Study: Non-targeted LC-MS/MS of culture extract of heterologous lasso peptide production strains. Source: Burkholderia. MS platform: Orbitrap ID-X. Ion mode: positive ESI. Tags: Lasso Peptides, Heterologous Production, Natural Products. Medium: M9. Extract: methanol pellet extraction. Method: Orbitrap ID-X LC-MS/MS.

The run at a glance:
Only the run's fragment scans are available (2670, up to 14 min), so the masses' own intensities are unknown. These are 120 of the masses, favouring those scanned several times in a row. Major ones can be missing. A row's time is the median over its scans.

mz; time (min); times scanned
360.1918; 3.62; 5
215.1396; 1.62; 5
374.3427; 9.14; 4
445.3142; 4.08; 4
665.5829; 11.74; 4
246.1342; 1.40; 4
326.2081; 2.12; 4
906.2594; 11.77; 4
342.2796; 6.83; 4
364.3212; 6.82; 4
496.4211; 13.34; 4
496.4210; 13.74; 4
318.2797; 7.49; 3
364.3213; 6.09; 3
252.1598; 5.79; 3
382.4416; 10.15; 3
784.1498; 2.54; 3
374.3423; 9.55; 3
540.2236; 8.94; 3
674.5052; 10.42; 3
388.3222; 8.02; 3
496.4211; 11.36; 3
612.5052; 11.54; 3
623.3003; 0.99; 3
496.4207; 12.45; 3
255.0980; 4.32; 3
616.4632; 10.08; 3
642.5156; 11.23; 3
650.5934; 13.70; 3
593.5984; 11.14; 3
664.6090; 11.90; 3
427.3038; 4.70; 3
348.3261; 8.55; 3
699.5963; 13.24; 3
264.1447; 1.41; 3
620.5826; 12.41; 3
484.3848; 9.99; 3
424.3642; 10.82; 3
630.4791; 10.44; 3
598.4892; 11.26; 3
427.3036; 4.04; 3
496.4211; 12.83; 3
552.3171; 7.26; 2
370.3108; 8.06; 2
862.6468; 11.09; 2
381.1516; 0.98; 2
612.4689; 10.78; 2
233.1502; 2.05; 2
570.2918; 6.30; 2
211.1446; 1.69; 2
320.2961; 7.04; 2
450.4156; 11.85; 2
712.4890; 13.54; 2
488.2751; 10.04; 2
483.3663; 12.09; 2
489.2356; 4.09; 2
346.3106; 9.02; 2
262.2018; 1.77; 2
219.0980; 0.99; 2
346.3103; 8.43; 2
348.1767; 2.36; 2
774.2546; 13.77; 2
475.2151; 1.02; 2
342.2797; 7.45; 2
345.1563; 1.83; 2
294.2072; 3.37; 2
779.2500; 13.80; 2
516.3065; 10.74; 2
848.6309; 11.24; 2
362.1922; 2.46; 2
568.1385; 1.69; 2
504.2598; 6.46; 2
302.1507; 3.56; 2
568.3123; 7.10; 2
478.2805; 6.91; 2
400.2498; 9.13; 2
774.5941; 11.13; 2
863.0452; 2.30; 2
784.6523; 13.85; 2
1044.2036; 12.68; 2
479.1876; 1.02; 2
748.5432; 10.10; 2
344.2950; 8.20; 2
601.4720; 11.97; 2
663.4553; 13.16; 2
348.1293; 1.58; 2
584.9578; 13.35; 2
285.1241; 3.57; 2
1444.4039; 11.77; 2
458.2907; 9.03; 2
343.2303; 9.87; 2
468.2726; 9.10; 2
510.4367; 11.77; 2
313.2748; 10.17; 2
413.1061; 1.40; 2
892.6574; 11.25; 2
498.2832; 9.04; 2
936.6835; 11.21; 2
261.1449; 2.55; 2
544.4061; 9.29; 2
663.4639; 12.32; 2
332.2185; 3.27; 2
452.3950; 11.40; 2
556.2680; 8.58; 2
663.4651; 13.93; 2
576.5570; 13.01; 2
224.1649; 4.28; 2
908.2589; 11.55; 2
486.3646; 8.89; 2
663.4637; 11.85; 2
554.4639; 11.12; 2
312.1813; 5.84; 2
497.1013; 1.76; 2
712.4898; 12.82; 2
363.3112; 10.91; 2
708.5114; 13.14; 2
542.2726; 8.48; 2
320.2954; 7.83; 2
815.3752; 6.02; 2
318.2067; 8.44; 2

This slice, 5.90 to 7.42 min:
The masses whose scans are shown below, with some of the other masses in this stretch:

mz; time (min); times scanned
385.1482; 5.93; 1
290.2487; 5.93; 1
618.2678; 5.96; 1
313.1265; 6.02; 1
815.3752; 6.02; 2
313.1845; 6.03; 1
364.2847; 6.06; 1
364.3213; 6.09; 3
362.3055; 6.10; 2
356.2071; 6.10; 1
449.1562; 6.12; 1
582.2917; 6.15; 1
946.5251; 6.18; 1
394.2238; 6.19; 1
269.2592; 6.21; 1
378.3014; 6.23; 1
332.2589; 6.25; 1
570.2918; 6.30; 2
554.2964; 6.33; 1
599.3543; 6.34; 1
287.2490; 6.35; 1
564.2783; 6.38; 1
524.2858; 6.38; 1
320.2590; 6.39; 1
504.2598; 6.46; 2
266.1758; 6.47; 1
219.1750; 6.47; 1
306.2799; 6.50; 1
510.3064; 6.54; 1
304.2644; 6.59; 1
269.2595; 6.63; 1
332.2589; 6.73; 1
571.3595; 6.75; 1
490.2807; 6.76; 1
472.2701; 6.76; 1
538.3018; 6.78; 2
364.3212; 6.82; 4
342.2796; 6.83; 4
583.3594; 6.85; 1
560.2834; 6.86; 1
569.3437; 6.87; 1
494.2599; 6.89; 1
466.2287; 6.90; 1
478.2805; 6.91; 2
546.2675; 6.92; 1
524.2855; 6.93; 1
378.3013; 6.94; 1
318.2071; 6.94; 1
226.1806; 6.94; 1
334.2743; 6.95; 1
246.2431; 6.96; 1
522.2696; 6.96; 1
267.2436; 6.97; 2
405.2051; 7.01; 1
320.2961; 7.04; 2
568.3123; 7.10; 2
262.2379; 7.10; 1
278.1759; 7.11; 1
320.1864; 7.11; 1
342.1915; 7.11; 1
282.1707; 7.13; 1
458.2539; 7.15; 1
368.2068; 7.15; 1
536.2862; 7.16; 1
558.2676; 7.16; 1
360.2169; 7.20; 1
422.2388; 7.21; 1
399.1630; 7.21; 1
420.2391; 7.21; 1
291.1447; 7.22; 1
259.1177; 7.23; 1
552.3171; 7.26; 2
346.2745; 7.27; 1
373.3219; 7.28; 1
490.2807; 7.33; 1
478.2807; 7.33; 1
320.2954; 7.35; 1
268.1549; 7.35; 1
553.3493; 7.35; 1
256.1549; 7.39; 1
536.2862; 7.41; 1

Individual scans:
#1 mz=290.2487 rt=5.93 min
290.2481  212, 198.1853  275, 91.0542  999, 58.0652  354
Ion C19H32NO+, likely [M]+ of C19H32NO; structure open. Class: Benzene and substituted derivatives.
Peak assignments:
58.0652 C3H8N+
91.0542 C7H7+
198.1853 C12H24NO+ (C7H8 lost)
290.2481 C19H32NO+ (precursor)
Chance of each structure for C19H32NO [M]+:
23% CC(=O)CCCCCCCC[N+](C)(C)Cc1ccccc1 (in silico)
77% other

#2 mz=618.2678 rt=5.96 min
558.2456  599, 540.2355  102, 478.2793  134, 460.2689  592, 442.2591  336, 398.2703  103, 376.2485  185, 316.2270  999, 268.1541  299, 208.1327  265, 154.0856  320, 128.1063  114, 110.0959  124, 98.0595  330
Ion C30H45KNO10+, likely [M+K]+ of C30H45NO10; structure open.
Peak assignments:
98.0595 C5H8NO+
110.0959 C7H12N+
128.1063 C7H14NO+
154.0856 C8H12NO2+
208.1327 C12H18NO2+
268.1541 C14H22NO4+
316.2270 C20H30NO2+
376.2485 C22H34NO4+
398.2703 C25H36NO3+
442.2591 C26H36NO5+
478.2793 C26H40NO7+
540.2355 C28H39KNO7+ (C2H6O3 lost)
558.2456 C28H41KNO8+ (C2H4O2 lost)
Chance of each structure for C30H45NO10 [M+K]+:
28% CC(=O)OCC1(O)CC(C=CC(C)=CCC2OC(C)C(NC(=O)C=CC(C)OC(C)=O)CC2C)OC(CC(=O)O)C1
72% other

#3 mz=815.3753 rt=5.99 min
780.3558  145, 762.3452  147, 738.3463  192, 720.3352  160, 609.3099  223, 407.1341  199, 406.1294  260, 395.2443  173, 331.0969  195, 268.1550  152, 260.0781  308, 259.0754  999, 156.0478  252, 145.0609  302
Low-mass fragments fit 145.0609 C5H9N2O3+.

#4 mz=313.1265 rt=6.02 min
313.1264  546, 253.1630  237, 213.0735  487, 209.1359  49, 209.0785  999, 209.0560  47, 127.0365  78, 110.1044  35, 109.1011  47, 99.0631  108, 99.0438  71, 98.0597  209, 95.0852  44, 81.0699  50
Tentatively COC(=O)CC(C)OC(=O)CC(C)OC(=O)CC(C)O (C13H22O7, [M+Na]+).
Peak assignments:
81.0699 C6H9+
95.0852 C7H11+
99.0438 C5H7O2+
109.1011 C8H13+
127.0365 C4H8NaO3+
209.0785 C9H14NaO4+
213.0735 C8H14NaO5+
313.1264 C13H22NaO7+ (precursor)
Chance of each structure for C13H22O7 [M+Na]+:
56% COC(=O)CC(C)OC(=O)CC(C)OC(=O)CC(C)O
44% other

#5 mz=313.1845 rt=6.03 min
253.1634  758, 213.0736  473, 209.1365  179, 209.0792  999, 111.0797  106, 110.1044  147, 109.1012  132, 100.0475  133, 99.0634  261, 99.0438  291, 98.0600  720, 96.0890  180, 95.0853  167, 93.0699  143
Mass differences fit C2H4O2 to 253.1634, C8H13NO5 to 110.1044. Low-mass fragments fit 109.1012 C8H13+, 99.0438 C5H7O2+, 98.0600 C5H8NO+, 95.0853 C7H11+, 93.0699 C7H9+.

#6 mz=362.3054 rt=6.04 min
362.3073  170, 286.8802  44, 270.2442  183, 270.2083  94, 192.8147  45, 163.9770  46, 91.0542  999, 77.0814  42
The ion is C23H40NO2+. This scan alone may not settle the call.
Peak assignments:
91.0542 C7H7+
362.3073 C23H40NO2+ (precursor)

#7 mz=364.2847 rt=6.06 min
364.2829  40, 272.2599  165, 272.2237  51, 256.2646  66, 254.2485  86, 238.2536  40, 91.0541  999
Ion C22H38NO3+, likely [M]+ of C22H38NO3; structure open.
Peak assignments:
91.0541 C7H7+
238.2536 C16H32N+
254.2485 C16H32NO+
364.2829 C22H38NO3+ (precursor)
Chance of each structure for C22H38NO3 [M]+:
15% C[N+](C)(CCCCCCCCCCCC(O)C(=O)O)Cc1ccccc1 (in silico)
85% other

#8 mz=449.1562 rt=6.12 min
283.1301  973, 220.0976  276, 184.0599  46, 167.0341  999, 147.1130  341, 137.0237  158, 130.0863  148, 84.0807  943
Ion C21H25N2O9+, likely [M+H]+ of C21H24N2O9; structure open. Class: Benzene and substituted derivatives.
Peak assignments:
84.0807 C5H10N+
130.0863 C6H12NO2+
137.0237 C7H5O3+
147.1130 C6H15N2O2+
167.0341 C8H7O4+
184.0599 C8H10NO4+
220.0976 C12H14NO3+

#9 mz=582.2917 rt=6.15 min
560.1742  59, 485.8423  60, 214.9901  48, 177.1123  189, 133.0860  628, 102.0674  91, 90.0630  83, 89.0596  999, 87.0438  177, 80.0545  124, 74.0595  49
The ion is C25H45KN5O8+. Another ion of the same compound would help confirm this.
Peak assignments:
74.0595 C3H8NO+
87.0438 C4H7O2+
89.0596 C4H9O2+
133.0860 C6H13O3+
177.1123 C8H17O4+

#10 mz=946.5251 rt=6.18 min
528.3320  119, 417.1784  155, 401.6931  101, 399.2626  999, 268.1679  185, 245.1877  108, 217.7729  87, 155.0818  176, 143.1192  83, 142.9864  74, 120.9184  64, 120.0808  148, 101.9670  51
Low-mass fragments fit 155.0818 C7H11N2O2+, 120.0808 C8H10N+.

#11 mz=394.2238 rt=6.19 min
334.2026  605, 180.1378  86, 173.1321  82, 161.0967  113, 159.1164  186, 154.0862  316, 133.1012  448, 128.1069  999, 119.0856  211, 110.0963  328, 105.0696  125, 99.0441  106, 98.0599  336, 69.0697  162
Tentatively Spliceostatin G, CC(=O)OC(C)C=CC(=O)NC1CC(C)C(CC=C(C)C=CC(=O)O)OC1C (C21H31NO6, [M+H]+).
Peak assignments:
69.0697 C5H9+
98.0599 C5H8NO+
99.0441 C5H7O2+
105.0696 C8H9+
110.0963 C7H12N+
119.0856 C9H11+
128.1069 C7H14NO+
133.1012 C10H13+
154.0862 C8H12NO2+
159.1164 C12H15+
161.0967 C11H13O+
173.1321 C13H17+
180.1378 C11H18NO+
334.2026 C19H28NO4+ (C2H4O2 lost)
Chance of each structure for C21H31NO6 [M+H]+:
66% Spliceostatin G, CC(=O)OC(C)C=CC(=O)NC1CC(C)C(CC=C(C)C=CC(=O)O)OC1C
34% other

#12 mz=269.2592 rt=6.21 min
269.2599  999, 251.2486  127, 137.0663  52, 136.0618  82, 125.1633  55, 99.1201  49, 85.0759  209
Ion formula probably C16H33N2O+.
Peak assignments:
85.0759 C4H9N2+
251.2486 C16H31N2+ (H2O lost)
269.2599 C16H33N2O+ (precursor)
Chance of each structure for C16H32N2O [M+H]+:
14% 2-(2-undecyl-4,5-dihydroimidazol-1-yl)ethanol, CCCCCCCCCCCC1=NCCN1CCO
6% 3-(5-decyl-4,5-dihydro-1H-imidazol-2-yl)propan-1-ol, CCCCCCCCCCC1CN=C(CCCO)N1
80% other

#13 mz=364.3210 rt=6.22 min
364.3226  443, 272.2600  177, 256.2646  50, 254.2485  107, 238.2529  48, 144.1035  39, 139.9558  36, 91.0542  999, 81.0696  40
Tentatively benzoxonium chloride, CCCCCCCCCCCC[N+](CCO)(CCO)Cc1ccccc1 or a related isomer (C23H42NO2, [M]+). Class: Benzene and substituted derivatives.
Peak assignments:
81.0696 C6H9+
91.0542 C7H7+
238.2529 C16H32N+
254.2485 C16H32NO+
364.3226 C23H42NO2+ (precursor)

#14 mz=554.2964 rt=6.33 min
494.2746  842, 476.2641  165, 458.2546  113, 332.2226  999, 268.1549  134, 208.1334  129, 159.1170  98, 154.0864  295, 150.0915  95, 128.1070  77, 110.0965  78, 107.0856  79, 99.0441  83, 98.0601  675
The ion is C28H44NO10+.
Peak assignments:
98.0601 C5H8NO+
99.0441 C5H7O2+
107.0856 C8H11+
110.0965 C7H12N+
128.1070 C7H14NO+
150.0915 C9H12NO+
154.0864 C8H12NO2+
159.1170 C12H15+
208.1334 C12H18NO2+
268.1549 C14H22NO4+
332.2226 C20H30NO3+
458.2546 C26H36NO6+
476.2641 C26H38NO7+ (C2H6O3 lost)
494.2746 C26H40NO8+ (C2H4O2 lost)

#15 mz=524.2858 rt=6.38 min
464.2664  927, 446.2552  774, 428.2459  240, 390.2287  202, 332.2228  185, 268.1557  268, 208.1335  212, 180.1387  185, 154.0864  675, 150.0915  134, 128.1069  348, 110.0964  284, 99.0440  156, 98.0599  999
Ion C27H42NO9+, likely [M+H]+ of C27H41NO9; structure open.
Peak assignments:
98.0599 C5H8NO+
99.0440 C5H7O2+
110.0964 C7H12N+
128.1069 C7H14NO+
150.0915 C9H12NO+
154.0864 C8H12NO2+
180.1387 C11H18NO+
208.1335 C12H18NO2+
332.2228 C20H30NO3+
390.2287 C22H32NO5+
446.2552 C25H36NO6+ (C2H6O3 lost)
Chance of each structure:
18% CC(=O)OC(C)C=CC(=O)NC1CC(C)C(CC=C(C)C=CC2OC(C)(O)C(O)C3(CO3)C2O)OC1C as [M+H]+
9% CC(=O)OC(C)C=CC(=O)NC1CC(C)C(CC=C(C)C=CC2OC(C)(O)C(O)C(O)(CO)C2O)OC1C as [M+H-H2O]+
73% other

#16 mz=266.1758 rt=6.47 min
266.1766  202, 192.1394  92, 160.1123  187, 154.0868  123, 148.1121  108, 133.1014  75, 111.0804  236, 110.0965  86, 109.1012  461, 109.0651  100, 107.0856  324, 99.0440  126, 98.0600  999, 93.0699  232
The ion is C15H24NO3+.
Peak assignments:
93.0699 C7H9+
98.0600 C5H8NO+
99.0440 C5H7O2+
107.0856 C8H11+
109.0651 C7H9O+
109.1012 C8H13+
110.0965 C7H12N+
111.0804 C7H11O+
133.1014 C10H13+
148.1121 C10H14N+
154.0868 C8H12NO2+
160.1123 C11H14N+
266.1766 C15H24NO3+ (precursor)

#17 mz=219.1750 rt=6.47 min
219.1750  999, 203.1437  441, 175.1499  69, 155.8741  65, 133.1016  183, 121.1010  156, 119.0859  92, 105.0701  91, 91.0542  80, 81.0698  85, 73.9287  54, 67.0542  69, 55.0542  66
The ion is C15H23O+. Class: Benzene and substituted derivatives.
Peak assignments:
55.0542 C4H7+
67.0542 C5H7+
81.0698 C6H9+
91.0542 C7H7+
105.0701 C8H9+
119.0859 C9H11+
121.1010 C9H13+ (C6H10O lost)
133.1016 C10H13+ (C5H10O lost)
203.1437 C14H19O+ (CH4 lost)
219.1750 C15H23O+ (precursor)

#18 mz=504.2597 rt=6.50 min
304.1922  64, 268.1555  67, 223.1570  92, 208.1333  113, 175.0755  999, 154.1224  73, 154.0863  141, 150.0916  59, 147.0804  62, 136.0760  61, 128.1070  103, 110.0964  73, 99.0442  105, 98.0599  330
The ion is C27H38NO8+.
Peak assignments:
98.0599 C5H8NO+
99.0442 C5H7O2+
110.0964 C7H12N+
128.1070 C7H14NO+
136.0760 C8H10NO+
147.0804 C10H11O+
150.0916 C9H12NO+
154.0863 C8H12NO2+
154.1224 C9H16NO+
175.0755 C11H11O2+
208.1333 C12H18NO2+

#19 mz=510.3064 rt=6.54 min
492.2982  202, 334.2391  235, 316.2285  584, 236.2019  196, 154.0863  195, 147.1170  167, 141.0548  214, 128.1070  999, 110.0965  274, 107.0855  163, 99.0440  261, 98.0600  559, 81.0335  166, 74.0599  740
The ion is C27H44NO8+.
Peak assignments:
74.0599 C3H8NO+
81.0335 C5H5O+
98.0600 C5H8NO+
99.0440 C5H7O2+
107.0855 C8H11+
110.0965 C7H12N+
128.1070 C7H14NO+
141.0548 C7H9O3+
147.1170 C11H15+
154.0863 C8H12NO2+

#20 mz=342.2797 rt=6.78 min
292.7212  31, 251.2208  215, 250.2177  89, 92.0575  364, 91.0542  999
The ion is C23H36NO+. This scan alone may not settle the call.
Peak assignments:
91.0542 C7H7+

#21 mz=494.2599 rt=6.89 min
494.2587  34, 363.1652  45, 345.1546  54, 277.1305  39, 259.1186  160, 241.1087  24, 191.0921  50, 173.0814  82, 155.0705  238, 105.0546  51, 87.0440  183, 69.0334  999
Ion C22H40NO11+, likely [M+NH4]+ of C22H36O11; structure open.
Peak assignments:
69.0334 C4H5O+
87.0440 C4H7O2+
105.0546 C4H9O3+
155.0705 C8H11O3+
173.0814 C8H13O4+
191.0921 C8H15O5+
259.1186 C12H19O6+
345.1546 C16H25O8+
363.1652 C16H27O9+
494.2587 C22H40NO11+ (precursor)
Chance of each structure for C22H36O11 [M+NH4]+:
22% CCOC(=O)CC(C)OC(=O)CC(C)OC(=O)CC(C)OC(=O)CC(C)OC(=O)CC(C)O (in silico)
78% other

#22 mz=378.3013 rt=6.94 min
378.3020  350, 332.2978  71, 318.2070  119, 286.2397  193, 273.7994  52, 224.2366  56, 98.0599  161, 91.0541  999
The ion is C23H40NO3+.
Peak assignments:
91.0541 C7H7+
98.0599 C5H8NO+
224.2366 C15H30N+
378.3020 C23H40NO3+ (precursor)

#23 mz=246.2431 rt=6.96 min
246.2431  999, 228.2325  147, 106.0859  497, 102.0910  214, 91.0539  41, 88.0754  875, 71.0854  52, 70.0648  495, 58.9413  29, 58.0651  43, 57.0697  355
The ion is C14H32NO2+.
Peak assignments:
57.0697 C4H9+
71.0854 C5H11+
228.2325 C14H30NO+ (H2O lost)
246.2431 C14H32NO2+ (precursor)

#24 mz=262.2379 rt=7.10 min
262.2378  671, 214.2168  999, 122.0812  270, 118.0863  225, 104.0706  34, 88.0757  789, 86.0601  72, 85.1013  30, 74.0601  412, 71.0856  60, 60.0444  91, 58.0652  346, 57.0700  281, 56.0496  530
The ion is C14H32NO3+.
Peak assignments:
56.0496 C3H6N+
57.0700 C4H9+
58.0652 C3H8N+
60.0444 C2H6NO+
71.0856 C5H11+
74.0601 C3H8NO+
86.0601 C4H8NO+
88.0757 C4H10NO+
118.0863 C5H12NO2+
122.0812 C4H12NO3+
214.2168 C13H28NO+ (CH4O2 lost)
262.2378 C14H32NO3+ (precursor)

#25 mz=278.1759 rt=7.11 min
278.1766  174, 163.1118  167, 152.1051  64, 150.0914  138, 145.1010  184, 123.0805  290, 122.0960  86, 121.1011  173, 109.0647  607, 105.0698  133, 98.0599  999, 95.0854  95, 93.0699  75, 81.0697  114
The ion is C16H24NO3+.
Peak assignments:
81.0697 C6H9+
93.0699 C7H9+
95.0854 C7H11+
98.0599 C5H8NO+
105.0698 C8H9+
109.0647 C7H9O+
121.1011 C9H13+
122.0960 C8H12N+
123.0805 C8H11O+
145.1010 C11H13+
150.0914 C9H12NO+
163.1118 C11H15O+
278.1766 C16H24NO3+ (precursor)

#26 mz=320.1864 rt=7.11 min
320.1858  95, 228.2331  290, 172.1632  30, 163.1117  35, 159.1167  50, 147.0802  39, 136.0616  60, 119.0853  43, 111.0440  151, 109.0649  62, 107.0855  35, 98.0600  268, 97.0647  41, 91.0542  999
Ion C18H26NO4+, likely [M+H]+ of C18H25NO4; structure open.
Peak assignments:
91.0542 C7H7+
97.0647 C6H9O+
98.0600 C5H8NO+
109.0649 C7H9O+
111.0440 C6H7O2+
119.0853 C9H11+
159.1167 C12H15+
320.1858 C18H26NO4+ (precursor)

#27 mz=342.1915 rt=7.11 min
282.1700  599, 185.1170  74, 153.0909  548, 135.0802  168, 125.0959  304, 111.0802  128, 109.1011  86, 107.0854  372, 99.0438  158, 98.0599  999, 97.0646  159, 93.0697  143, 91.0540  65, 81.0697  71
The ion is C17H28NO6+.
Peak assignments:
81.0697 C6H9+
91.0540 C7H7+
93.0697 C7H9+
97.0646 C6H9O+
98.0599 C5H8NO+
99.0438 C5H7O2+
107.0854 C8H11+
109.1011 C8H13+
111.0802 C7H11O+
125.0959 C8H13O+
135.0802 C9H11O+
153.0909 C9H13O2+
185.1170 C10H17O3+
282.1700 C15H24NO4+ (C2H4O2 lost)

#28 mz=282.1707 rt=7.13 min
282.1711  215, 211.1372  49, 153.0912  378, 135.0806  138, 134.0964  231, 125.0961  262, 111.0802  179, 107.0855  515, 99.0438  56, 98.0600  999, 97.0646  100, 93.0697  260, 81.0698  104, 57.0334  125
Ion formula probably C15H24NO4+.
Peak assignments:
57.0334 C3H5O+
81.0698 C6H9+
93.0697 C7H9+
97.0646 C6H9O+
98.0600 C5H8NO+
99.0438 C5H7O2+
107.0855 C8H11+
111.0802 C7H11O+
125.0961 C8H13O+
134.0964 C9H12N+
135.0806 C9H11O+
153.0912 C9H13O2+
282.1711 C15H24NO4+ (precursor)

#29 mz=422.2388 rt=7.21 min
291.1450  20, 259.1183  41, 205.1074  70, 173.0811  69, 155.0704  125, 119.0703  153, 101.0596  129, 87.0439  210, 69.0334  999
Ion formula probably C19H36NO9+.
Peak assignments:
69.0334 C4H5O+
87.0439 C4H7O2+
101.0596 C5H9O2+
119.0703 C5H11O3+
155.0704 C8H11O3+
173.0811 C8H13O4+
205.1074 C9H17O5+
259.1183 C12H19O6+

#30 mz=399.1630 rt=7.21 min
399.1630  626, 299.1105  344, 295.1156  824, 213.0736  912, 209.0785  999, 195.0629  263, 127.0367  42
Ion C17H28NaO9+, likely [M+Na]+ of C17H28O9; structure open. Class: Carboxylic acids and derivatives.
Peak assignments:
127.0367 C4H8NaO3+
195.0629 C8H12NaO4+
209.0785 C9H14NaO4+
213.0736 C8H14NaO5+
295.1156 C13H20NaO6+
299.1105 C12H20NaO7+
399.1630 C17H28NaO9+ (precursor)
Chance of each structure for C17H28O9 [M+Na]+:
20% COC(=O)CC(C)OC(=O)CC(C)OC(=O)CC(C)OC(=O)CC(C)O (in silico)
80% other

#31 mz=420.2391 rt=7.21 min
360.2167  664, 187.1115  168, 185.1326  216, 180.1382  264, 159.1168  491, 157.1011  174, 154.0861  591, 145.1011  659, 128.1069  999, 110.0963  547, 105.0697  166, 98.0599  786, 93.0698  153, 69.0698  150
The ion is C23H34NO6+.
Peak assignments:
69.0698 C5H9+
93.0698 C7H9+
98.0599 C5H8NO+
105.0697 C8H9+
110.0963 C7H12N+
128.1069 C7H14NO+
145.1011 C11H13+
154.0861 C8H12NO2+
157.1011 C12H13+
159.1168 C12H15+
180.1382 C11H18NO+
185.1326 C14H17+
187.1115 C13H15O+
360.2167 C21H30NO4+ (C2H4O2 lost)

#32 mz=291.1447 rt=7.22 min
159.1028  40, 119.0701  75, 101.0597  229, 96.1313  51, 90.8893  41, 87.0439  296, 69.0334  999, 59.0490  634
Tentatively COC(=O)CC(C)OC(=O)CC(C)OC(=O)CC(C)O (C13H22O7, [M+H]+). Class: Carboxylic acids and derivatives.
Peak assignments:
59.0490 C3H7O+
69.0334 C4H5O+
87.0439 C4H7O2+
101.0597 C5H9O2+
119.0701 C5H11O3+
Chance of each structure for C13H22O7 [M+H]+:
53% COC(=O)CC(C)OC(=O)CC(C)OC(=O)CC(C)O
4% 3-[3-(4-hydroxybutanoyloxy)pentanoyloxy]butanoic acid, CCC(CC(=O)OC(C)CC(=O)O)OC(=O)CCCO
43% other

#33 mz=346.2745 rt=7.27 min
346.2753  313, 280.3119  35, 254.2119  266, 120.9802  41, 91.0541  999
The ion is C22H36NO2+.
Peak assignments:
91.0541 C7H7+
254.2119 C15H28NO2+ (C7H8 lost)
346.2753 C22H36NO2+ (precursor)
Chance of each structure for C22H36NO2 [M]+:
6% CC1C(OCC(O)C[N+](C)(C)Cc2ccccc2)C2CCC1C2(C)C
94% other

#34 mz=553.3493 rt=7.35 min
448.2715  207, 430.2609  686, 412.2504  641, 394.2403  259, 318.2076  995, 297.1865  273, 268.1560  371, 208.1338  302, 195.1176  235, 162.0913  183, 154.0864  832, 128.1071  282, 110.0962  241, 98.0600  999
Ion C29H49N2O8+, likely [M+NH4]+ of C29H45NO8; structure open.
Peak assignments:
98.0600 C5H8NO+
110.0962 C7H12N+
128.1071 C7H14NO+
154.0864 C8H12NO2+
162.0913 C10H12NO+
195.1176 C15H15+
208.1338 C12H18NO2+
268.1560 C17H20N2O+•
318.2076 C19H28NO3+
448.2715 C28H36N2O3+•

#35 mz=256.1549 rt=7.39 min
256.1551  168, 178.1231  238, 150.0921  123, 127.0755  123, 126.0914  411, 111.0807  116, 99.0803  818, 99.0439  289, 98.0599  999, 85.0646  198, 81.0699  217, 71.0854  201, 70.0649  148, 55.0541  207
The ion is C13H22NO4+.
Peak assignments:
55.0541 C4H7+
70.0649 C4H8N+
71.0854 C5H11+
81.0699 C6H9+
85.0646 C5H9O+
98.0599 C5H8NO+
99.0439 C5H7O2+
99.0803 C6H11O+
111.0807 C7H11O+
126.0914 C7H12NO+
127.0755 C7H11O2+
150.0921 C9H12NO+
178.1231 C11H16NO+ (C2H6O3 lost)
256.1551 C13H22NO4+ (precursor)

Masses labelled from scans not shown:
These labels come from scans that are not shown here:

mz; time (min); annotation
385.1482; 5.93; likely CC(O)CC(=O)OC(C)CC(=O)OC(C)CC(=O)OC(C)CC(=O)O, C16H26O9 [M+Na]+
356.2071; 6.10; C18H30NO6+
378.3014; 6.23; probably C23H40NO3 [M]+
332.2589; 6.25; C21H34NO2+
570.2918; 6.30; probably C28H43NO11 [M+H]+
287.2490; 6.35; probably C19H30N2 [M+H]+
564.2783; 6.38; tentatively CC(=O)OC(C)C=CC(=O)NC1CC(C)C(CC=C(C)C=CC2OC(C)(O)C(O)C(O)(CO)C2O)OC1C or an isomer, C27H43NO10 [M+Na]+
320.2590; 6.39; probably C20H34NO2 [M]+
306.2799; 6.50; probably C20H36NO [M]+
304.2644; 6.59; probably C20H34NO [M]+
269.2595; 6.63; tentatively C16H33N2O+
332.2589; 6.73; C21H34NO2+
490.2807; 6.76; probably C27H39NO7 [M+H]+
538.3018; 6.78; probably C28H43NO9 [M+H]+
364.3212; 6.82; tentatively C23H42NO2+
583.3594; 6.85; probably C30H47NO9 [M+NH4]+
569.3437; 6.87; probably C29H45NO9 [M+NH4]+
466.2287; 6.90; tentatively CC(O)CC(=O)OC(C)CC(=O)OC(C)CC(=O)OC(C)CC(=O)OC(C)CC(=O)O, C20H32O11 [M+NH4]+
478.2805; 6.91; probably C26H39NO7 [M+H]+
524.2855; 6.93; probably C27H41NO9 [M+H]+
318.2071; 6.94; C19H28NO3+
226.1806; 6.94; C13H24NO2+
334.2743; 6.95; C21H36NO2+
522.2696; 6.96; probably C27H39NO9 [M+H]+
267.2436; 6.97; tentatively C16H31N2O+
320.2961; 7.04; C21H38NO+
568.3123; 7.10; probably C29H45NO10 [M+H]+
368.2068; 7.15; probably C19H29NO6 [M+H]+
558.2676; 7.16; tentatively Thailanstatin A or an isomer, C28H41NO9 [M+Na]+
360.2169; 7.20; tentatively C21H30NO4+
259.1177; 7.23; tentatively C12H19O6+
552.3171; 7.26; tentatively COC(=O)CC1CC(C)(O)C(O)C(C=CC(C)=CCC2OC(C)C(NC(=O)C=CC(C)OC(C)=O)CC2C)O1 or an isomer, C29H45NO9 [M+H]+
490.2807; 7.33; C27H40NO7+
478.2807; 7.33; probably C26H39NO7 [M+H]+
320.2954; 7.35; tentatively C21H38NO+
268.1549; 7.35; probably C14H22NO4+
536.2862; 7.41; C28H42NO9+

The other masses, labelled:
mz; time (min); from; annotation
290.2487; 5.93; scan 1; probably C19H32NO [M]+
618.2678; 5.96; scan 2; probably C30H45NO10 [M+K]+
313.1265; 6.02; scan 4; tentatively COC(=O)CC(C)OC(=O)CC(C)OC(=O)CC(C)O, C13H22O7 [M+Na]+
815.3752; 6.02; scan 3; unknown
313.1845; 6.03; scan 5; unknown
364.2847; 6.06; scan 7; probably C22H38NO3 [M]+
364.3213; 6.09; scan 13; tentatively benzoxonium chloride or an isomer, C23H42NO2 [M]+, usually a lab contaminant
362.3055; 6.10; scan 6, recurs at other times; probably C23H40NO2+ (perhaps background, or a peak's tail)
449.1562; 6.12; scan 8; probably C21H24N2O9 [M+H]+
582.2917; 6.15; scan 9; probably C25H45KN5O8+
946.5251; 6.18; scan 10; unknown
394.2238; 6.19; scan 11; tentatively Spliceostatin G, C21H31NO6 [M+H]+
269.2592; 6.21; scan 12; tentatively C16H33N2O+
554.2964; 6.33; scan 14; C28H44NO10+
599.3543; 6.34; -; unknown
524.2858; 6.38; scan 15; probably C27H41NO9 [M+H]+
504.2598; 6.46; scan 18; C27H38NO8+
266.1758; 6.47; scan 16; C15H24NO3+
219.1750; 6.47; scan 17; C15H23O+
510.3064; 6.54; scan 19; C27H44NO8+
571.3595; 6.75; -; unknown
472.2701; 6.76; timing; probably [M+H-H2O]+ of the molecule that gives 490.2807 (C27H39NO7)
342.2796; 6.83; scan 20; probably C23H36NO+
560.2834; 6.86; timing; probably [M+Na]+ of the molecule that gives 538.3018 (C28H43NO9)
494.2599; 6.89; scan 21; probably C22H36O11 [M+NH4]+
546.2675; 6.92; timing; probably [M+Na]+ of the molecule that gives 524.2855 (C27H41NO9)
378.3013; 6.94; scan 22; C23H40NO3+
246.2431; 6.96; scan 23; C14H32NO2+
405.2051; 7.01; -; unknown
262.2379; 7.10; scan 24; C14H32NO3+
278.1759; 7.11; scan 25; C16H24NO3+
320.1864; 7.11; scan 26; probably C18H25NO4 [M+H]+
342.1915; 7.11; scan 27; C17H28NO6+
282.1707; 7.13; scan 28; tentatively C15H24NO4+
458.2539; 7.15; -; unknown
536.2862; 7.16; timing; probably [M+H]+ of the molecule that gives 558.2676 (tentatively Thailanstatin A or an isomer)
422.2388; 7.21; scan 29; tentatively C19H36NO9+
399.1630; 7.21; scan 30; probably C17H28O9 [M+Na]+
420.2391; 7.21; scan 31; C23H34NO6+
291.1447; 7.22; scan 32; tentatively COC(=O)CC(C)OC(=O)CC(C)OC(=O)CC(C)O, C13H22O7 [M+H]+
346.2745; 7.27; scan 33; C22H36NO2+
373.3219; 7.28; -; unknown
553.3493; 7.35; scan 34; probably C29H45NO8 [M+NH4]+
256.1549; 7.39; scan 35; C13H22NO4+

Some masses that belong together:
- At 6.76 min, 2 masses probably come from one molecule, C27H39NO7: 490.2807 [M+H]+ and 472.2701 [M+H-H2O]+.
- At 6.78 min, 2 masses probably come from one molecule, C28H43NO9: 538.3018 [M+H]+ and 560.2834 [M+Na]+.
- At 6.93 min, 2 masses probably come from one molecule, C27H41NO9: 524.2855 [M+H]+ and 546.2675 [M+Na]+.
- At 7.16 min, 2 masses probably come from one molecule, tentatively Thailanstatin A or an isomer (C28H41NO9): 558.2676 [M+Na]+ and 536.2862 [M+H]+.